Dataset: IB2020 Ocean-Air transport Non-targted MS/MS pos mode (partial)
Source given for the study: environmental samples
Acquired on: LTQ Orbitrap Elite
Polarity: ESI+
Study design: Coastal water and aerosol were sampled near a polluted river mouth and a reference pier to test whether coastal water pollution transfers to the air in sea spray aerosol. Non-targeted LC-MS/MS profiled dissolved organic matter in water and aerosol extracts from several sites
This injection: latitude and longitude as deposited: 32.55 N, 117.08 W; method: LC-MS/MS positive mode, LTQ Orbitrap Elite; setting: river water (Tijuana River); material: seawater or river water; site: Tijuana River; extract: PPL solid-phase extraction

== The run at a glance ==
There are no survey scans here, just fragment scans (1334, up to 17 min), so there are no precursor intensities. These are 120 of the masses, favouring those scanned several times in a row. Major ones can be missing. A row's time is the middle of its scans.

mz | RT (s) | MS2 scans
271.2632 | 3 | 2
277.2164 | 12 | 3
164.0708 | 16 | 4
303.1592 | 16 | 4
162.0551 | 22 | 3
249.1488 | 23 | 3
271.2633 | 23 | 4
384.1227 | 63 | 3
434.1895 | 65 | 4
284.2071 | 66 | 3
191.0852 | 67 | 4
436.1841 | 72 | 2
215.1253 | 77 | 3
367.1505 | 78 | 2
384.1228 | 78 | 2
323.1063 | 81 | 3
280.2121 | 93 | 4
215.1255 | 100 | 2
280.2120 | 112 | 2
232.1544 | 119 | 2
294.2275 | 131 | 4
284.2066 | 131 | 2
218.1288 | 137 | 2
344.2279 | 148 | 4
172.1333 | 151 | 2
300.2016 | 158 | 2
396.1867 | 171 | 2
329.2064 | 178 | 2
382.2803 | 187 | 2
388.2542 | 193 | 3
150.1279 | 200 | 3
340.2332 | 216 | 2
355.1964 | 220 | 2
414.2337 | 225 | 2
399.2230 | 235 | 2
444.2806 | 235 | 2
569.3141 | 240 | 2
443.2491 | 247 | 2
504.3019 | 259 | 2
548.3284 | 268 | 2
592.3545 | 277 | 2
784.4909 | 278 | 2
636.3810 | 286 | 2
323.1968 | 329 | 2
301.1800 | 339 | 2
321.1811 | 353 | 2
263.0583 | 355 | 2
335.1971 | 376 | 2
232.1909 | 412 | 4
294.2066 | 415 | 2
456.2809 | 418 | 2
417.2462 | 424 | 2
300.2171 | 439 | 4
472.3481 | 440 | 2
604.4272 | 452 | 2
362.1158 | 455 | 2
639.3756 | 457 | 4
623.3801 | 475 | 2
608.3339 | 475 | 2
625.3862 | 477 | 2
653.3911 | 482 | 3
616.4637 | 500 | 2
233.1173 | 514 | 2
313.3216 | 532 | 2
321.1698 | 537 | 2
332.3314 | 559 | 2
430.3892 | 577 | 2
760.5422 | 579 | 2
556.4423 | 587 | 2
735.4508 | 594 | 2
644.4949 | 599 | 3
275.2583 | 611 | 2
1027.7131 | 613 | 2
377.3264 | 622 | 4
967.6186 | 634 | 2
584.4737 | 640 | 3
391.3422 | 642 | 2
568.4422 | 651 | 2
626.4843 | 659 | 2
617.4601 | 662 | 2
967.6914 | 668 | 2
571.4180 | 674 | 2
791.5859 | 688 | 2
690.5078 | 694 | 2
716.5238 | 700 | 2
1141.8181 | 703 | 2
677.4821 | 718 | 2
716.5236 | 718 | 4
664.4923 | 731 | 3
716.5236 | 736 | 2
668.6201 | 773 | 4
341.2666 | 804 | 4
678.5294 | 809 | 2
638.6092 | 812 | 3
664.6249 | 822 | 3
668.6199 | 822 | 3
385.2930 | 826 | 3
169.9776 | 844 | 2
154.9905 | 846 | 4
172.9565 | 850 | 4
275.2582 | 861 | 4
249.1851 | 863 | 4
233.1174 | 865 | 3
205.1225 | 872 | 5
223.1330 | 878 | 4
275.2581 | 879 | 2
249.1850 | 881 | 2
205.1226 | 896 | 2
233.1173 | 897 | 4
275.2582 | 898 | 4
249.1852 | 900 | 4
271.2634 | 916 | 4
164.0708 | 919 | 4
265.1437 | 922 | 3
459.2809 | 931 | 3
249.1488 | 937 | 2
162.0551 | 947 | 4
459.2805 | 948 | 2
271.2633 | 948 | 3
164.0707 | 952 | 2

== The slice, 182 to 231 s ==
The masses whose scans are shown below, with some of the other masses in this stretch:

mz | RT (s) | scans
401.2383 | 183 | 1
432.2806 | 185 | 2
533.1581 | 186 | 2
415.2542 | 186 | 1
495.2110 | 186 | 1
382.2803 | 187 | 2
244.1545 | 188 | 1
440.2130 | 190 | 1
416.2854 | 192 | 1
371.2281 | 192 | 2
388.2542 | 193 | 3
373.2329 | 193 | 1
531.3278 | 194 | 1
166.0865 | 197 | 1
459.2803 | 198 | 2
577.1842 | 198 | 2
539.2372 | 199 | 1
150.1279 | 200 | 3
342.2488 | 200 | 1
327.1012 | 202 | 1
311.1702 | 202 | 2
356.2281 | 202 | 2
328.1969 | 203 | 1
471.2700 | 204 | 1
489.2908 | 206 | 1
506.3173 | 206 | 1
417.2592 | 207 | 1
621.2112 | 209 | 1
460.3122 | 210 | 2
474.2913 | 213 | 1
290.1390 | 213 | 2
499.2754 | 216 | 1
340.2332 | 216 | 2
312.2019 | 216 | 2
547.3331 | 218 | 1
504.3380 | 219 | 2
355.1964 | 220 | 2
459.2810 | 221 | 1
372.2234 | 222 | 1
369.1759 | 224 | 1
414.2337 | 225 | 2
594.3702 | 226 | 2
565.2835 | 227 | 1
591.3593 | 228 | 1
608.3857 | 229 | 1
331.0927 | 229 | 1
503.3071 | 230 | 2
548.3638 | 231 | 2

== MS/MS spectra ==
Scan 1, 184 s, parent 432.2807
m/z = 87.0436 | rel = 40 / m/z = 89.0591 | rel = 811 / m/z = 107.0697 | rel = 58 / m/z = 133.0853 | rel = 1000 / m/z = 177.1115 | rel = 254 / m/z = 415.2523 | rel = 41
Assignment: [M+NH4]+ of C18H38O10, probably Nonaethylene glycol, OCCOCCOCCOCCOCCOCCOCCOCCOCCO. (p = 0.88). Likely class: Organooxygen compounds.
Structure candidates for C18H38O10 [M+NH4]+, most likely first:
- Nonaethylene glycol, OCCOCCOCCOCCOCCOCCOCCOCCOCCO (88%)
- none of these (12%)
Peak formulas, by exact mass:
- 87.0436: C4H7O2+
- 89.0591: C4H9O2+ (*CCOCCO)
- 107.0697: C4H11O3+ (*OCCOCCO)
- 133.0853: C6H13O3+ (*CCOCCOCCO)
- 177.1115: C8H17O4+ (*CCOCCOCCOCCO)
- 415.2523: C18H39O10+ (loss of NH3)

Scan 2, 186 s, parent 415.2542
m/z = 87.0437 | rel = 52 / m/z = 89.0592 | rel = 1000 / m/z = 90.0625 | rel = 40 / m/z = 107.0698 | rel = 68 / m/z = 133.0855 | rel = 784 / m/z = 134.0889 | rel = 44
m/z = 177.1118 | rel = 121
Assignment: Formula C18H38O10, ion [M+H]+. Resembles Nonaethylene glycol (OCCOCCOCCOCCOCCOCCOCCOCCOCCO) but not peak for peak; possibly an isomer.
Peak formulas, by exact mass:
- 87.0437: C4H7O2+
- 89.0592: C4H9O2+
- 107.0698: C4H11O3+
- 133.0855: C6H13O3+
- 177.1118: C8H17O4+

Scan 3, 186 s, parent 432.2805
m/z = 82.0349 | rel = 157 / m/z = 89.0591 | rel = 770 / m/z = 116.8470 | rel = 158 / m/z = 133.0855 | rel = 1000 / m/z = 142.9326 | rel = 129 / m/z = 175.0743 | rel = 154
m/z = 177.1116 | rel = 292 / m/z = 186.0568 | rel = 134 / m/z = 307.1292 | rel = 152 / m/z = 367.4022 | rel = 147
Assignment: Best ion formula, uncertain: C18H42NO10+. (p = 0.81).
Peak formulas, by exact mass:
- 89.0591: C4H9O2+
- 133.0855: C6H13O3+
- 175.0743: C11H11O2+
- 177.1116: C8H17O4+

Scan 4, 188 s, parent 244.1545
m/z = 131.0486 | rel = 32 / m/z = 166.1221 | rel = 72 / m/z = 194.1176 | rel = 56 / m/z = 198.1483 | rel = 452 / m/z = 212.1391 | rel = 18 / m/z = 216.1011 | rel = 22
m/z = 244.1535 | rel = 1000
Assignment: The ion is C12H22NO4+. (p = 0.98).
Peak formulas, by exact mass:
- 131.0486: C9H7O+
- 166.1221: C10H16NO+ (loss of C2H6O3)
- 194.1176: C11H16NO2+
- 198.1483: C11H20NO2+ (loss of CH2O2)
- 244.1535: C12H22NO4+ precursor

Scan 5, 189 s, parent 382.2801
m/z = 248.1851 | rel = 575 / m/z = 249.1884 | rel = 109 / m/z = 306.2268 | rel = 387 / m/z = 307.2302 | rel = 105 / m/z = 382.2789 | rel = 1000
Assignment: Precursor ion composition C18H40NO7+; no structure assigned.
Peak formulas, by exact mass:
- 248.1851: C12H26NO4+
- 306.2268: C15H32NO5+ (loss of C3H8O2)
- 382.2789: C18H40NO7+ precursor

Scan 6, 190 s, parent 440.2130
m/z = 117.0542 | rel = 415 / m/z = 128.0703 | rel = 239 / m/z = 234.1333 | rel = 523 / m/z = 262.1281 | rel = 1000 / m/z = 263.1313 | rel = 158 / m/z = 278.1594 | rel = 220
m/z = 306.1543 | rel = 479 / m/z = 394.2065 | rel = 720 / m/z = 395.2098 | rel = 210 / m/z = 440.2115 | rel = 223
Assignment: The ion is C18H34NO11+. (p = 0.93).
Peak formulas, by exact mass:
- 117.0542: C5H9O3+
- 128.0703: C6H10NO2+
- 234.1333: C10H20NO5+
- 262.1281: C11H20NO6+
- 278.1594: C12H24NO6+
- 306.1543: C13H24NO7+
- 394.2065: C17H32NO9+ (loss of CH2O2)
- 440.2115: C18H34NO11+ precursor

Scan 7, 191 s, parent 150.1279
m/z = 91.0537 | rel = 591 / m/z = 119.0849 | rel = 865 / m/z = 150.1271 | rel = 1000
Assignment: The ion is C10H16N+. (p = 1.00).
Peak formulas, by exact mass:
- 91.0537: C7H7+ (loss of C3H9N)
- 119.0849: C9H11+ (loss of CH5N)
- 150.1271: C10H16N+ precursor

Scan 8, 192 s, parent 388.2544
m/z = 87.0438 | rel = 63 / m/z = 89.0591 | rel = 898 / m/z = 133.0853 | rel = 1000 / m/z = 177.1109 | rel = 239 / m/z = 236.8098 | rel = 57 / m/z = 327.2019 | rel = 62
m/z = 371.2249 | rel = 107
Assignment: [M+NH4]+ of C16H34O9, probably Octaethylene glycol, OCCOCCOCCOCCOCCOCCOCCOCCO. (p = 0.89).
Structure candidates for C16H34O9 [M+NH4]+, most likely first:
- Octaethylene glycol, OCCOCCOCCOCCOCCOCCOCCOCCO (89%)
- none of these (11%)
Peak formulas, by exact mass:
- 87.0438: C4H7O2+
- 89.0591: C4H9O2+ (*CCOCCO)
- 133.0853: C6H13O3+ (*CCOCCOCCO)
- 177.1109: C8H17O4+ (*CCOCCOCCOCCO)
- 371.2249: C16H35O9+ (loss of NH3)

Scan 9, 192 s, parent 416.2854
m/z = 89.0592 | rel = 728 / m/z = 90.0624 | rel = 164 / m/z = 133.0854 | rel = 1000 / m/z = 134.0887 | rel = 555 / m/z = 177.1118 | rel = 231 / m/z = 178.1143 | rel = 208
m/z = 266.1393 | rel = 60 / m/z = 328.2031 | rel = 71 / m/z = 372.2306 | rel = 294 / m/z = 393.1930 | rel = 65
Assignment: Ion C18H42NO9+, likely [M+NH4]+ of C18H38O9; structure open. (p = 0.78).
Structure candidates for C18H38O9 [M+NH4]+, most likely first:
- 3,6,9,12,15,18,21,24-octaoxahexacosan-1-ol, CCOCCOCCOCCOCCOCCOCCOCCOCCO (48%)
- OCCOCCOCCOCCCCOCCOCCOCCOCCO (6%)
- none of these (46%)
Peak formulas, by exact mass:
- 89.0592: C4H9O2+
- 133.0854: C6H13O3+
- 177.1118: C8H17O4+

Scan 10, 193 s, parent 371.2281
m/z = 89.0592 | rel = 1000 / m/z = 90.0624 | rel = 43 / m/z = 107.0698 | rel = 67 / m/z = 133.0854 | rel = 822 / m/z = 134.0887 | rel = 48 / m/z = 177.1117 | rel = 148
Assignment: [M+H]+ of C16H34O9: Octaethylene glycol, OCCOCCOCCOCCOCCOCCOCCOCCO, or an isomer much like it. (p = 0.93). Likely class: Organooxygen compounds.
Structure candidates for C16H34O9 [M+H]+, most likely first:
- Octaethylene glycol, OCCOCCOCCOCCOCCOCCOCCOCCO (46%)
- none of these (54%)
Peak formulas, by exact mass:
- 89.0592: C4H9O2+
- 107.0698: C4H11O3+
- 133.0854: C6H13O3+
- 177.1117: C8H17O4+

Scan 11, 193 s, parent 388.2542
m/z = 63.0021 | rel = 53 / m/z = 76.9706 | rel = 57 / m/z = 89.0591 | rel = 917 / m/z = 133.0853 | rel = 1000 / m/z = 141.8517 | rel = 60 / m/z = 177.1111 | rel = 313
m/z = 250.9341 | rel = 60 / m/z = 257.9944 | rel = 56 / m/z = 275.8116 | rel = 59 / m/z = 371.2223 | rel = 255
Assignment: [M+NH4]+ of C16H34O9, probably Octaethylene glycol, OCCOCCOCCOCCOCCOCCOCCOCCO. (p = 0.89).
Structure candidates for C16H34O9 [M+NH4]+, most likely first:
- Octaethylene glycol, OCCOCCOCCOCCOCCOCCOCCOCCO (89%)
- none of these (11%)
Peak formulas, by exact mass:
- 89.0591: C4H9O2+ (*CCOCCO)
- 133.0853: C6H13O3+ (*CCOCCOCCO)
- 177.1111: C8H17O4+ (*CCOCCOCCOCCO)

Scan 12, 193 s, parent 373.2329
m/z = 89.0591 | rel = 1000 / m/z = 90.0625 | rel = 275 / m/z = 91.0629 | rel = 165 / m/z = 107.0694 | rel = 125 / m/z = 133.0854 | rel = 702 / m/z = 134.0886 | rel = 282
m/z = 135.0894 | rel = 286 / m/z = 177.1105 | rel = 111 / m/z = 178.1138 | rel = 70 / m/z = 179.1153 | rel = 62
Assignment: Ranked ion formulas (unconfirmed): C18H33N2O6+, score 0.08. Low-mass fragments fit 133.0854 C6H13O3+, 107.0694 C4H11O3+, 89.0591 C4H9O2+. Possible markers: 133.0854 (polyethylene glycol unit), 89.0591 (polyethylene glycol unit).

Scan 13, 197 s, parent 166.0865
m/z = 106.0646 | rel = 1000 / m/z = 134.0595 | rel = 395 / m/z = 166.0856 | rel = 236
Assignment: Ion C9H12NO2+, likely [M+H]+ of C9H11NO2; structure open. (p = 0.95).
Peak formulas, by exact mass:
- 106.0646: C7H8N+ (loss of C2H4O2)
- 134.0595: C8H8NO+ (loss of CH4O)
- 166.0856: C9H12NO2+ precursor

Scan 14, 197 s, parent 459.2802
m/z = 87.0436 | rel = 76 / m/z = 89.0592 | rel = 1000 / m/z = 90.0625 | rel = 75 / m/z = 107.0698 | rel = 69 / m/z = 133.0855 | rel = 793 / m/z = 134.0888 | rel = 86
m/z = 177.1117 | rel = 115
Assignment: Tentatively decaethylene glycol, OCCOCCOCCOCCOCCOCCOCCOCCOCCOCCO (C20H42O11, [M+H]+). (p = 0.70). Likely class: Organooxygen compounds.
Structure candidates for C20H42O11 [M+H]+, most likely first:
- decaethylene glycol, OCCOCCOCCOCCOCCOCCOCCOCCOCCOCCO (70%)
- none of these (30%)
Peak formulas, by exact mass:
- 87.0436: C4H7O2+
- 89.0592: C4H9O2+
- 107.0698: C4H11O3+
- 133.0855: C6H13O3+
- 177.1117: C8H17O4+

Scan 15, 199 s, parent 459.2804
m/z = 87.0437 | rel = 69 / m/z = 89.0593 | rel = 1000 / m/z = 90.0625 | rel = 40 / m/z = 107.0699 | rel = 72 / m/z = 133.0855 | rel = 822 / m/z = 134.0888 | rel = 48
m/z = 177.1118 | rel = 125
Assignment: Tentatively decaethylene glycol, OCCOCCOCCOCCOCCOCCOCCOCCOCCOCCO (C20H42O11, [M+H]+). (p = 0.70).
Structure candidates for C20H42O11 [M+H]+, most likely first:
- decaethylene glycol, OCCOCCOCCOCCOCCOCCOCCOCCOCCOCCO (70%)
- none of these (30%)
Peak formulas, by exact mass:
- 87.0437: C4H7O2+
- 89.0593: C4H9O2+
- 107.0699: C4H11O3+
- 133.0855: C6H13O3+
- 177.1118: C8H17O4+

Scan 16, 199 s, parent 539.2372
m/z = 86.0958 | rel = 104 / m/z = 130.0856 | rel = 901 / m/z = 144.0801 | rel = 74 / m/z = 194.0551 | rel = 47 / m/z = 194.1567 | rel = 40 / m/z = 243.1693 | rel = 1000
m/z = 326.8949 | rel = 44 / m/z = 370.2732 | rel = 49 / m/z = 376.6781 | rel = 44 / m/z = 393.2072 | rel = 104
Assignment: Low-mass fragments fit 144.0801 C10H10N+, 130.0856 C6H12NO2+, 86.0958 C5H12N+.

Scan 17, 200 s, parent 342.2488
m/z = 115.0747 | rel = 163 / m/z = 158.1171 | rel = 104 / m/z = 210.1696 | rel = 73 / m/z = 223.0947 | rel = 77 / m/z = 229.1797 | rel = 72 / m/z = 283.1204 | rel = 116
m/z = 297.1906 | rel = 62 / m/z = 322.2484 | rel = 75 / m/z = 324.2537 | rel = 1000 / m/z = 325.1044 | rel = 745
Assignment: Best ion formula, uncertain: C15H36NO7+. This scan alone may not settle the call.

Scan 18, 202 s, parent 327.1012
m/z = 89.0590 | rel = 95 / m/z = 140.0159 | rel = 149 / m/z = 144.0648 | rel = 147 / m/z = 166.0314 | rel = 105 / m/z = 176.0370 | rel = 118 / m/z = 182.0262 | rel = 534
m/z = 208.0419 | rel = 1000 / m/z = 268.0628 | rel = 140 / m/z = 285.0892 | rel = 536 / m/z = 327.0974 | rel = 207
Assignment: Ion C14H19N2O5S+, likely [M+H]+ of C14H18N2O5S; structure open. (p = 0.97).
Structure candidates for C14H18N2O5S [M+H]+, most likely first:
- COC(=O)C(CSc1cc(NC(C)=O)ccc1O)NC(C)=O (in silico) (22%)
- none of these (78%)
Peak formulas, by exact mass:
- 89.0590: C4H9O2+
- 140.0159: C6H6NOS+
- 144.0648: C6H10NO3+
- 166.0314: C8H8NOS+
- 176.0370: C6H10NO3S+
- 182.0262: C8H8NO2S+
- 208.0419: C10H10NO2S+
- 268.0628: C12H14NO4S+ (loss of C2H5NO)
- 285.0892: C12H17N2O4S+ (loss of C2H2O)
- 327.0974: C14H19N2O5S+ precursor

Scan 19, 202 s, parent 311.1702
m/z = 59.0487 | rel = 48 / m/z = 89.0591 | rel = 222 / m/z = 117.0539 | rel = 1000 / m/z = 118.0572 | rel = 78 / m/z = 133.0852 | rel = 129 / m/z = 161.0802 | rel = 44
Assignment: The ion is C13H27O8+. (p = 1.00).
Peak formulas, by exact mass:
- 59.0487: C3H7O+
- 89.0591: C4H9O2+
- 117.0539: C5H9O3+
- 133.0852: C6H13O3+
- 161.0802: C7H13O4+

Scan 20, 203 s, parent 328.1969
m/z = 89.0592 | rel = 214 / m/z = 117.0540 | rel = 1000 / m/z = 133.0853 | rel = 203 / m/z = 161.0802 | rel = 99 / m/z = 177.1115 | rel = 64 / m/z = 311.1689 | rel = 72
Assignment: [M+NH4]+ of C13H26O8, probably COC(=O)COCCOCCOCCOCCOCCO. (p = 0.73).
Structure candidates for C13H26O8 [M+NH4]+, most likely first:
- COC(=O)COCCOCCOCCOCCOCCO (73%)
- none of these (27%)
Peak formulas, by exact mass:
- 89.0592: C4H9O2+ (*CCOCCO)
- 117.0540: C5H9O3+
- 133.0853: C6H13O3+ (*CCOCCOCCO)
- 161.0802: C7H13O4+
- 177.1115: C8H17O4+ (*CCOCCOCCOCCO)
- 311.1689: C13H27O8+ (loss of NH3)

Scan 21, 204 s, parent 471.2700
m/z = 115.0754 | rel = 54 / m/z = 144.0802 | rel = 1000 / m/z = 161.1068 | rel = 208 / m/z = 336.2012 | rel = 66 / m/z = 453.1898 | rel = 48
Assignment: Ranked ion formulas (unconfirmed): C23H39N2O8+, score 0.19. Low-mass fragments fit 161.1068 C10H13N2+, 144.0802 C10H10N+.

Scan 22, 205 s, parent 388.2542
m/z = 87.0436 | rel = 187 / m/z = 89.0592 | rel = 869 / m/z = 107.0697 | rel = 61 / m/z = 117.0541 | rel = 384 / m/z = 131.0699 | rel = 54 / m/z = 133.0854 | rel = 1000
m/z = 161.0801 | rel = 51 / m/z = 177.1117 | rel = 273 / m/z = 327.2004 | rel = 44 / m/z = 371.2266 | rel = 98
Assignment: Tentatively Octaethylene glycol, OCCOCCOCCOCCOCCOCCOCCOCCO (C16H34O9, [M+NH4]+). (p = 0.67).
Structure candidates for C16H34O9 [M+NH4]+, most likely first:
- Octaethylene glycol, OCCOCCOCCOCCOCCOCCOCCOCCO (67%)
- none of these (33%)
Peak formulas, by exact mass:
- 87.0436: C4H7O2+
- 89.0592: C4H9O2+
- 107.0697: C4H11O3+
- 117.0541: C5H9O3+
- 131.0699: C6H11O3+
- 133.0854: C6H13O3+
- 161.0801: C7H13O4+
- 177.1117: C8H17O4+
- 327.2004: C14H31O8+ (loss of C2H7NO)
- 371.2266: C16H35O9+ (loss of NH3)

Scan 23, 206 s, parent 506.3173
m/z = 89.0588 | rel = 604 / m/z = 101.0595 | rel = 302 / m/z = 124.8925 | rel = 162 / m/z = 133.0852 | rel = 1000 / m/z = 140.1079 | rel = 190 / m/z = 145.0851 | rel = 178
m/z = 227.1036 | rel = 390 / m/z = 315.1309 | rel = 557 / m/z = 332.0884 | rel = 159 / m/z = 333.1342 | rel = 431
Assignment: The ion is C21H48NO12+. This scan alone may not settle the call.

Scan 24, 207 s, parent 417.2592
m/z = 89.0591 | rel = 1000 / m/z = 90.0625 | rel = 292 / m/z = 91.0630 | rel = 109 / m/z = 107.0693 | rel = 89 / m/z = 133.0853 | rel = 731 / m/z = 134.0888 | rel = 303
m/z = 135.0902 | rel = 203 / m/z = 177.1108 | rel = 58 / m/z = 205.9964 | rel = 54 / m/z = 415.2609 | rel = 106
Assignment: Low-mass fragments fit 133.0853 C6H13O3+, 107.0693 C4H11O3+, 89.0591 C4H9O2+. Possible markers: 133.0853 (polyethylene glycol unit), 89.0591 (polyethylene glycol unit).

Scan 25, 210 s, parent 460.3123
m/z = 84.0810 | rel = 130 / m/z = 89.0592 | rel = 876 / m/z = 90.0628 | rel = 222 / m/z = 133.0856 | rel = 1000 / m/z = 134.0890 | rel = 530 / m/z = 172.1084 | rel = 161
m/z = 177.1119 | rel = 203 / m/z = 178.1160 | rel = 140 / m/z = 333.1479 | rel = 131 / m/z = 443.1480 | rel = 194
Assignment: Ion C20H46NO10+, likely [M+NH4]+ of C20H42O10; structure open. (p = 0.79).
Structure candidates for C20H42O10 [M+NH4]+, most likely first:
- OCCOCCOCCOCCOCCCCOCCOCCOCCOCCO (45%)
- PEG-10EO, CCOCCOCCOCCOCCOCCOCCOCCOCCOCCO (7%)
- none of these (48%)
Peak formulas, by exact mass:
- 89.0592: C4H9O2+
- 133.0856: C6H13O3+
- 177.1119: C8H17O4+

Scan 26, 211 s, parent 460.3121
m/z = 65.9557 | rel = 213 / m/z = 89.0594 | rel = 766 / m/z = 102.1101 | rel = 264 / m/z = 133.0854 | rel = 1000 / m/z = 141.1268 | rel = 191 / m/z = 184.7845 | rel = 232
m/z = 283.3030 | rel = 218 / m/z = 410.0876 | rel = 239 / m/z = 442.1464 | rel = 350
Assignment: Ion C20H46NO10+, likely [M+NH4]+ of C20H42O10; structure open. (p = 0.73). Likely class: Organooxygen compounds. This scan alone may not settle the call.
Structure candidates for C20H42O10 [M+NH4]+, most likely first:
- OCCOCCOCCOCCOCCCCOCCOCCOCCOCCO (26%)
- PEG-10EO, CCOCCOCCOCCOCCOCCOCCOCCOCCOCCO (7%)
- none of these (67%)
Peak formulas, by exact mass:
- 89.0594: C4H9O2+
- 133.0854: C6H13O3+
- 141.1268: C9H17O+

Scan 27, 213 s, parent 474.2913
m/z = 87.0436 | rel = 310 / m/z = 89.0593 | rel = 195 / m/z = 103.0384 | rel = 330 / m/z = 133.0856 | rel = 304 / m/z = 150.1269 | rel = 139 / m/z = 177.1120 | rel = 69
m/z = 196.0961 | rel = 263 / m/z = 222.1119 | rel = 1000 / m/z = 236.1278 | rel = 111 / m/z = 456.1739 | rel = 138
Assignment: The ion is C20H44NO11+. This scan alone may not settle the call. (p = 0.94).
Peak formulas, by exact mass:
- 87.0436: C4H7O2+
- 89.0593: C4H9O2+
- 103.0384: C4H7O3+
- 133.0856: C6H13O3+
- 150.1269: C10H16N+
- 177.1120: C8H17O4+
- 196.0961: C10H14NO3+
- 222.1119: C12H16NO3+
- 236.1278: C13H18NO3+

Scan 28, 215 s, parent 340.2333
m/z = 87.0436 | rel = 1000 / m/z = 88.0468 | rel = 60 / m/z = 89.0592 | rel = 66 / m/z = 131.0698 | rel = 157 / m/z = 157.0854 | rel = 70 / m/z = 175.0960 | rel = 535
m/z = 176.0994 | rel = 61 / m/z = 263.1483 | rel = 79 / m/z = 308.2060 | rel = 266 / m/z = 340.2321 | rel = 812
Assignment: Best ion formula, uncertain: C15H34NO7+. This scan alone may not settle the call. (p = 0.73).
Peak formulas, by exact mass:
- 87.0436: C4H7O2+
- 89.0592: C4H9O2+
- 131.0698: C6H11O3+
- 157.0854: C8H13O3+
- 175.0960: C8H15O4+
- 263.1483: C12H23O6+
- 308.2060: C14H30NO6+ (loss of CH4O)
- 340.2321: C15H34NO7+ precursor

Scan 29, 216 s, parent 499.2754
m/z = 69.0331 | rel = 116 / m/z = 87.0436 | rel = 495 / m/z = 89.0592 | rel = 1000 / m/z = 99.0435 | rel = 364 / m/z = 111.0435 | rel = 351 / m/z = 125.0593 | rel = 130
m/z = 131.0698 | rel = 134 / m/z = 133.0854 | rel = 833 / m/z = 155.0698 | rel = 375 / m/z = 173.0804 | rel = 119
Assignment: Ion C22H43O12+, likely [M+H]+ of C22H42O12; structure open. (p = 0.92).
Structure candidates for C22H42O12 [M+H]+, most likely first:
- OCCOCCOCCOCCOC1COC2C(OCCOCCOCCOCCO)COC12 (43%)
- O=C(CCCCC(=O)OCCOCCOCCOCCO)OCCOCCOCCOCCO (11%)
- none of these (46%)
Peak formulas, by exact mass:
- 69.0331: C4H5O+
- 87.0436: C4H7O2+
- 89.0592: C4H9O2+
- 99.0435: C5H7O2+
- 111.0435: C6H7O2+
- 125.0593: C7H9O2+
- 131.0698: C6H11O3+
- 133.0854: C6H13O3+
- 155.0698: C8H11O3+
- 173.0804: C8H13O4+

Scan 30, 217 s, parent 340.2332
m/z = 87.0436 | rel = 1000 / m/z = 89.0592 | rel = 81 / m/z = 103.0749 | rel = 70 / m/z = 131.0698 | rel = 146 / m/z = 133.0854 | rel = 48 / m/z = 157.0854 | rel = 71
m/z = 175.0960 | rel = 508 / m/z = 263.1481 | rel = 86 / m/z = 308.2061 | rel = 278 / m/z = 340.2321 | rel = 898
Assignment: Best ion formula, uncertain: C15H34NO7+. This scan alone may not settle the call. (p = 0.75).
Peak formulas, by exact mass:
- 87.0436: C4H7O2+
- 89.0592: C4H9O2+
- 103.0749: C5H11O2+
- 131.0698: C6H11O3+
- 133.0854: C6H13O3+
- 157.0854: C8H13O3+
- 175.0960: C8H15O4+
- 263.1481: C12H23O6+
- 308.2061: C14H30NO6+ (loss of CH4O)
- 340.2321: C15H34NO7+ precursor

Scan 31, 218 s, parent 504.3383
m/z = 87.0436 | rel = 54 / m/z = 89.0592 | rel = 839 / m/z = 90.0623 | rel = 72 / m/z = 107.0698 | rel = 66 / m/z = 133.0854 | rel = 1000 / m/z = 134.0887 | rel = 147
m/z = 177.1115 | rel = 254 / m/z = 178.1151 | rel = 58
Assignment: Tentatively CCOCCOCCOCCOCCOCCOCCOCCOCCOCCOCCO (C22H46O11, [M+NH4]+). (p = 0.63).
Structure candidates for C22H46O11 [M+NH4]+, most likely first:
- CCOCCOCCOCCOCCOCCOCCOCCOCCOCCOCCO (63%)
- OCCOCCOCCOCCOCCCCOCCOCCOCCOCCOCCO (3%)
- none of these (34%)
Peak formulas, by exact mass:
- 87.0436: C4H7O2+
- 89.0592: C4H9O2+
- 107.0698: C4H11O3+
- 133.0854: C6H13O3+
- 177.1115: C8H17O4+

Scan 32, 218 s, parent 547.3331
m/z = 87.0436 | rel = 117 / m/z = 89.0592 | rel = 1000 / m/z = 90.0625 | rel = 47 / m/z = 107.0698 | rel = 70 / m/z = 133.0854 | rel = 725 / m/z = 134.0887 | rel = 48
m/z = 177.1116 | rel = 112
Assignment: [M+H]+ of C24H50O13, probably dodecaethylene glycol, OCCOCCOCCOCCOCCOCCOCCOCCOCCOCCOCCOCCO. (p = 0.84). Likely class: Organooxygen compounds.
Structure candidates for C24H50O13 [M+H]+, most likely first:
- dodecaethylene glycol, OCCOCCOCCOCCOCCOCCOCCOCCOCCOCCOCCOCCO (84%)
- none of these (16%)
Peak formulas, by exact mass:
- 87.0436: C4H7O2+
- 89.0592: C4H9O2+ (*CCOCCO)
- 107.0698: C4H11O3+ (*OCCOCCO)
- 133.0854: C6H13O3+ (*CCOCCOCCO)
- 177.1116: C8H17O4+ (*CCOCCOCCOCCO)

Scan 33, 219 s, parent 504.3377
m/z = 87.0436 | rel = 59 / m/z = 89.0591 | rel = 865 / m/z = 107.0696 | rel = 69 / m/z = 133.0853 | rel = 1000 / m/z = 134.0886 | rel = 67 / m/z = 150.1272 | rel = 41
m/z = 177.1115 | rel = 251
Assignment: Tentatively CCOCCOCCOCCOCCOCCOCCOCCOCCOCCOCCO (C22H46O11, [M+NH4]+). (p = 0.63). Likely class: Organooxygen compounds.
Structure candidates for C22H46O11 [M+NH4]+, most likely first:
- CCOCCOCCOCCOCCOCCOCCOCCOCCOCCOCCO (63%)
- OCCOCCOCCOCCOCCCCOCCOCCOCCOCCOCCO (3%)
- none of these (34%)
Peak formulas, by exact mass:
- 87.0436: C4H7O2+
- 89.0591: C4H9O2+
- 107.0696: C4H11O3+
- 133.0853: C6H13O3+
- 150.1272: C10H16N+
- 177.1115: C8H17O4+

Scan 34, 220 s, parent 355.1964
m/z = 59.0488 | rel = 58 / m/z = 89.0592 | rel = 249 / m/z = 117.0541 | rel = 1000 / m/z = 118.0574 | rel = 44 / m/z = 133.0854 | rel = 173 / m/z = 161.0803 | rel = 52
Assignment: Tentatively COC(=O)COCCOCCOCCOCCOCCOCCO (C15H30O9, [M+H]+). (p = 0.62). Likely class: Carboxylic acids and derivatives.
Structure candidates for C15H30O9 [M+H]+, most likely first:
- COC(=O)COCCOCCOCCOCCOCCOCCO (62%)
- none of these (38%)
Peak formulas, by exact mass:
- 59.0488: C3H7O+
- 89.0592: C4H9O2+
- 117.0541: C5H9O3+
- 133.0854: C6H13O3+
- 161.0803: C7H13O4+

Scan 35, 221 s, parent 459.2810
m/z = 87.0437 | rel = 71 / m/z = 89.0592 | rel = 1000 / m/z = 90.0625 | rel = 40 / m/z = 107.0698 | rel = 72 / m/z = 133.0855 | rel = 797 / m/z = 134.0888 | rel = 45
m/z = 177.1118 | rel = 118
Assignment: Tentatively decaethylene glycol, OCCOCCOCCOCCOCCOCCOCCOCCOCCOCCO (C20H42O11, [M+H]+). (p = 0.70).
Structure candidates for C20H42O11 [M+H]+, most likely first:
- decaethylene glycol, OCCOCCOCCOCCOCCOCCOCCOCCOCCOCCO (70%)
- none of these (30%)
Peak formulas, by exact mass:
- 87.0437: C4H7O2+
- 89.0592: C4H9O2+
- 107.0698: C4H11O3+
- 133.0855: C6H13O3+
- 177.1118: C8H17O4+

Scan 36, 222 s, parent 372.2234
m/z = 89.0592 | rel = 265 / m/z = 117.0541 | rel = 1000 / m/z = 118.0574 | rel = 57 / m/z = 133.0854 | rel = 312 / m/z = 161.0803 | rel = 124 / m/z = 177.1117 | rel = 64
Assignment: Appears at about the same time as scan 34, and the two masses fit one molecule, C15H30O9, as [M+H]+ there and [M+NH4]+ here. [M+NH4]+ of C15H30O9, probably COC(=O)COCCOCCOCCOCCOCCOCCO. (p = 0.73).
Structure candidates for C15H30O9 [M+NH4]+, most likely first:
- COC(=O)COCCOCCOCCOCCOCCOCCO (73%)
- O=C(O)CCOCCOCCOCCOCCOCCOCCO (5%)
- none of these (22%)
Peak formulas, by exact mass:
- 89.0592: C4H9O2+ (*CCOCCO)
- 117.0541: C5H9O3+
- 133.0854: C6H13O3+ (*CCOCCOCCO)
- 161.0803: C7H13O4+
- 177.1117: C8H17O4+ (*CCOCCOCCOCCO)

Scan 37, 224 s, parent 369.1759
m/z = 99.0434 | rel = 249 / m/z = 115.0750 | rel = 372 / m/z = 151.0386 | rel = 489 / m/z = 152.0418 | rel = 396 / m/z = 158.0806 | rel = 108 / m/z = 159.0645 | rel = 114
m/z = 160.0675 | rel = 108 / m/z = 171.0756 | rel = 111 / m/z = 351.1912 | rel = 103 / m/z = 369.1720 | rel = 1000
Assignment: Best ion formula, uncertain: C15H29O10+. This scan alone may not settle the call. (p = 0.72).
Structure candidates for C15H28O10 [M+H]+, most likely first:
- COC(=O)COCCOCCOCCOCCOCCOCC(=O)O (12%)
- none of these (88%)
Peak formulas, by exact mass:
- 99.0434: C5H7O2+
- 115.0750: C6H11O2+
- 151.0386: C8H7O3+
- 159.0645: C7H11O4+
- 369.1720: C15H29O10+ precursor

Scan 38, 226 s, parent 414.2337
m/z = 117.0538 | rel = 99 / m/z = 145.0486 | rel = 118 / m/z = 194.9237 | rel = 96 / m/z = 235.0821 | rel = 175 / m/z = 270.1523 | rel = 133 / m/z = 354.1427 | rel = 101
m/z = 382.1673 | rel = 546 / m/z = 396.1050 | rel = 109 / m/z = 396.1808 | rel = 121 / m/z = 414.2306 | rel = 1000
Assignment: The ion is C17H36NO10+. This scan alone may not settle the call.

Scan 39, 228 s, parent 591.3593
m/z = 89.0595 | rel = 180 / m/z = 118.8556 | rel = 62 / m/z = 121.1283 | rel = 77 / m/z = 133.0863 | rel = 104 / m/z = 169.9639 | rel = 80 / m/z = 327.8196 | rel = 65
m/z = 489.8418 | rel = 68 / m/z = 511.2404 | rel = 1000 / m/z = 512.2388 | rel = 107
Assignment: Best ion formula, uncertain: C26H55O14+.

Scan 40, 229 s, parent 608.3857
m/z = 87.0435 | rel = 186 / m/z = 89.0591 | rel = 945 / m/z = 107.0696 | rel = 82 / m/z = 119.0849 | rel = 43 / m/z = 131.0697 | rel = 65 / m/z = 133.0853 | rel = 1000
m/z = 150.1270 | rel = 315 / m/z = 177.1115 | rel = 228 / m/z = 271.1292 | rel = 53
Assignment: The ion is C26H58NO14+. (p = 0.99).
Peak formulas, by exact mass:
- 87.0435: C4H7O2+
- 89.0591: C4H9O2+
- 107.0696: C4H11O3+
- 119.0849: C9H11+
- 131.0697: C6H11O3+
- 133.0853: C6H13O3+
- 150.1270: C10H16N+
- 177.1115: C8H17O4+

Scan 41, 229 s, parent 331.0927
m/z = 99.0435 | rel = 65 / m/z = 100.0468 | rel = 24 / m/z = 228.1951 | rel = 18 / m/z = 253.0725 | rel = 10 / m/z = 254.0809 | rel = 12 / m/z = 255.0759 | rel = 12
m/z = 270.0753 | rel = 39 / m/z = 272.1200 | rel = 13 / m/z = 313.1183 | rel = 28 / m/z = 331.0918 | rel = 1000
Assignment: Best ion formula, uncertain: C16H15N2O6+. (p = 0.69).
Structure candidates for C16H14N2O6 [M+H]+, most likely first:
- COC(=O)c1c(C)nc(C)c(C(=O)O)c1-c1ccccc1[N+](=O)[O-] (46%)
- none of these (54%)
Peak formulas, by exact mass:
- 99.0435: C5H7O2+
- 253.0725: C15H11NO3+•
- 254.0809: C15H12NO3+ (loss of CH3NO3)
- 255.0759: C14H11N2O3+ (loss of C2H4O3)
- 270.0753: C15H12NO4+ (loss of CH3NO2)
- 331.0918: C16H15N2O6+ precursor

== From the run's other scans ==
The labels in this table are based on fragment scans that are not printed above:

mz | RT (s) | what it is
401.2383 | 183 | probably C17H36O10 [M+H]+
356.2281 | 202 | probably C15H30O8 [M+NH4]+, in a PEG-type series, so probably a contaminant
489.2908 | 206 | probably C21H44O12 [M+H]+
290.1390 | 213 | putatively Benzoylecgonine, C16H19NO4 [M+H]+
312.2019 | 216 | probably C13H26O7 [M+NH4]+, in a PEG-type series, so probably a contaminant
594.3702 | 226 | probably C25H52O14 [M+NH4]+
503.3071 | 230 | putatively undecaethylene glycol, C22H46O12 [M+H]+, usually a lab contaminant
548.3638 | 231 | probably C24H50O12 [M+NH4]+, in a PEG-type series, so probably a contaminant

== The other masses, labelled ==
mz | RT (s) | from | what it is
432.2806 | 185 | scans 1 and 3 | likely Nonaethylene glycol, C18H38O10 [M+NH4]+, usually a lab contaminant
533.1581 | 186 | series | probably an ethoxylated polymer, one of a series 44.026 Da apart in neutral mass
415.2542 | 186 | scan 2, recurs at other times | tentatively Nonaethylene glycol or an isomer, C18H38O10 [M+H]+, usually a lab contaminant (perhaps background, or a peak's tail)
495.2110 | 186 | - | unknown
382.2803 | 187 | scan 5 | C18H40NO7+
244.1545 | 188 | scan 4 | C12H22NO4+
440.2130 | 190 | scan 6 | C18H34NO11+
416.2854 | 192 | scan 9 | probably C18H38O9 [M+NH4]+, in a PEG-type series, so probably a contaminant
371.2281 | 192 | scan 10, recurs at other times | Octaethylene glycol or an isomer, C16H34O9 [M+H]+, usually a lab contaminant (perhaps background, or a peak's tail)
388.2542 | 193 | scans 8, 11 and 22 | likely Octaethylene glycol, C16H34O9 [M+NH4]+, usually a lab contaminant
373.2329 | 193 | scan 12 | unknown
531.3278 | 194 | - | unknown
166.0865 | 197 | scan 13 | probably C9H11NO2 [M+H]+
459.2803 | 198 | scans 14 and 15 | tentatively decaethylene glycol, C20H42O11 [M+H]+, usually a lab contaminant
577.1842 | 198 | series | probably an ethoxylated polymer, one of a series 44.026 Da apart in neutral mass
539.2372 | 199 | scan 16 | unknown
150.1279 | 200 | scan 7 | C10H16N+
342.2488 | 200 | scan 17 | tentatively C15H36NO7+
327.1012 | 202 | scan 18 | probably C14H18N2O5S [M+H]+
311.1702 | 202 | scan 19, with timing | probably [M+H]+ of the molecule that gives 328.1969 (likely COC(=O)COCCOCCOCCOCCOCCO), usually a lab contaminant
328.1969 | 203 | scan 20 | likely COC(=O)COCCOCCOCCOCCOCCO, C13H26O8 [M+NH4]+, usually a lab contaminant
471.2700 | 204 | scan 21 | unknown
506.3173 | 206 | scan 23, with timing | probably [M+NH4]+ of the molecule that gives 489.2908 (C21H44O12)
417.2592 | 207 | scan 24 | unknown
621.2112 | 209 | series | probably an ethoxylated polymer, one of a series 44.026 Da apart in neutral mass
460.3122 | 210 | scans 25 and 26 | probably C20H42O10 [M+NH4]+, in a PEG-type series, so probably a contaminant
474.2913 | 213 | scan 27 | probably C20H44NO11+
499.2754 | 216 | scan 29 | probably C22H42O12 [M+H]+
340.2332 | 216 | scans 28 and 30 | tentatively C15H34NO7+
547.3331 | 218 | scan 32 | likely dodecaethylene glycol, C24H50O13 [M+H]+, usually a lab contaminant
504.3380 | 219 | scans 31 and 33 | tentatively CCOCCOCCOCCOCCOCCOCCOCCOCCOCCOCCO, C22H46O11 [M+NH4]+, usually a lab contaminant
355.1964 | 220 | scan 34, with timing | probably [M+H]+ of the molecule that gives 372.2234 (likely COC(=O)COCCOCCOCCOCCOCCOCCO), usually a lab contaminant
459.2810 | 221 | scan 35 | tentatively decaethylene glycol, C20H42O11 [M+H]+, usually a lab contaminant
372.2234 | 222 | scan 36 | likely COC(=O)COCCOCCOCCOCCOCCOCCO, C15H30O9 [M+NH4]+, usually a lab contaminant
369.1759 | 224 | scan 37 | tentatively C15H29O10+
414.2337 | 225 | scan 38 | probably C17H36NO10+
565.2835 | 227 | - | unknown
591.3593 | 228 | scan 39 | tentatively C26H55O14+
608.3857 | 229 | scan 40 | C26H58NO14+, in a PEG-type series, so probably a contaminant
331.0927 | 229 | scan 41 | tentatively C16H15N2O6+

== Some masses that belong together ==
- At 203 s, 2 masses probably come from one molecule, likely COC(=O)COCCOCCOCCOCCOCCO (C13H26O8), usually a lab contaminant: 328.1969 [M+NH4]+ and 311.1702 [M+H]+.
- At 206 s, 2 masses probably come from one molecule, C21H44O12: 489.2908 [M+H]+ and 506.3173 [M+NH4]+.
- At 222 s, 2 masses probably come from one molecule, likely COC(=O)COCCOCCOCCOCCOCCOCCO (C15H30O9), usually a lab contaminant: 372.2234 [M+NH4]+ and 355.1964 [M+H]+.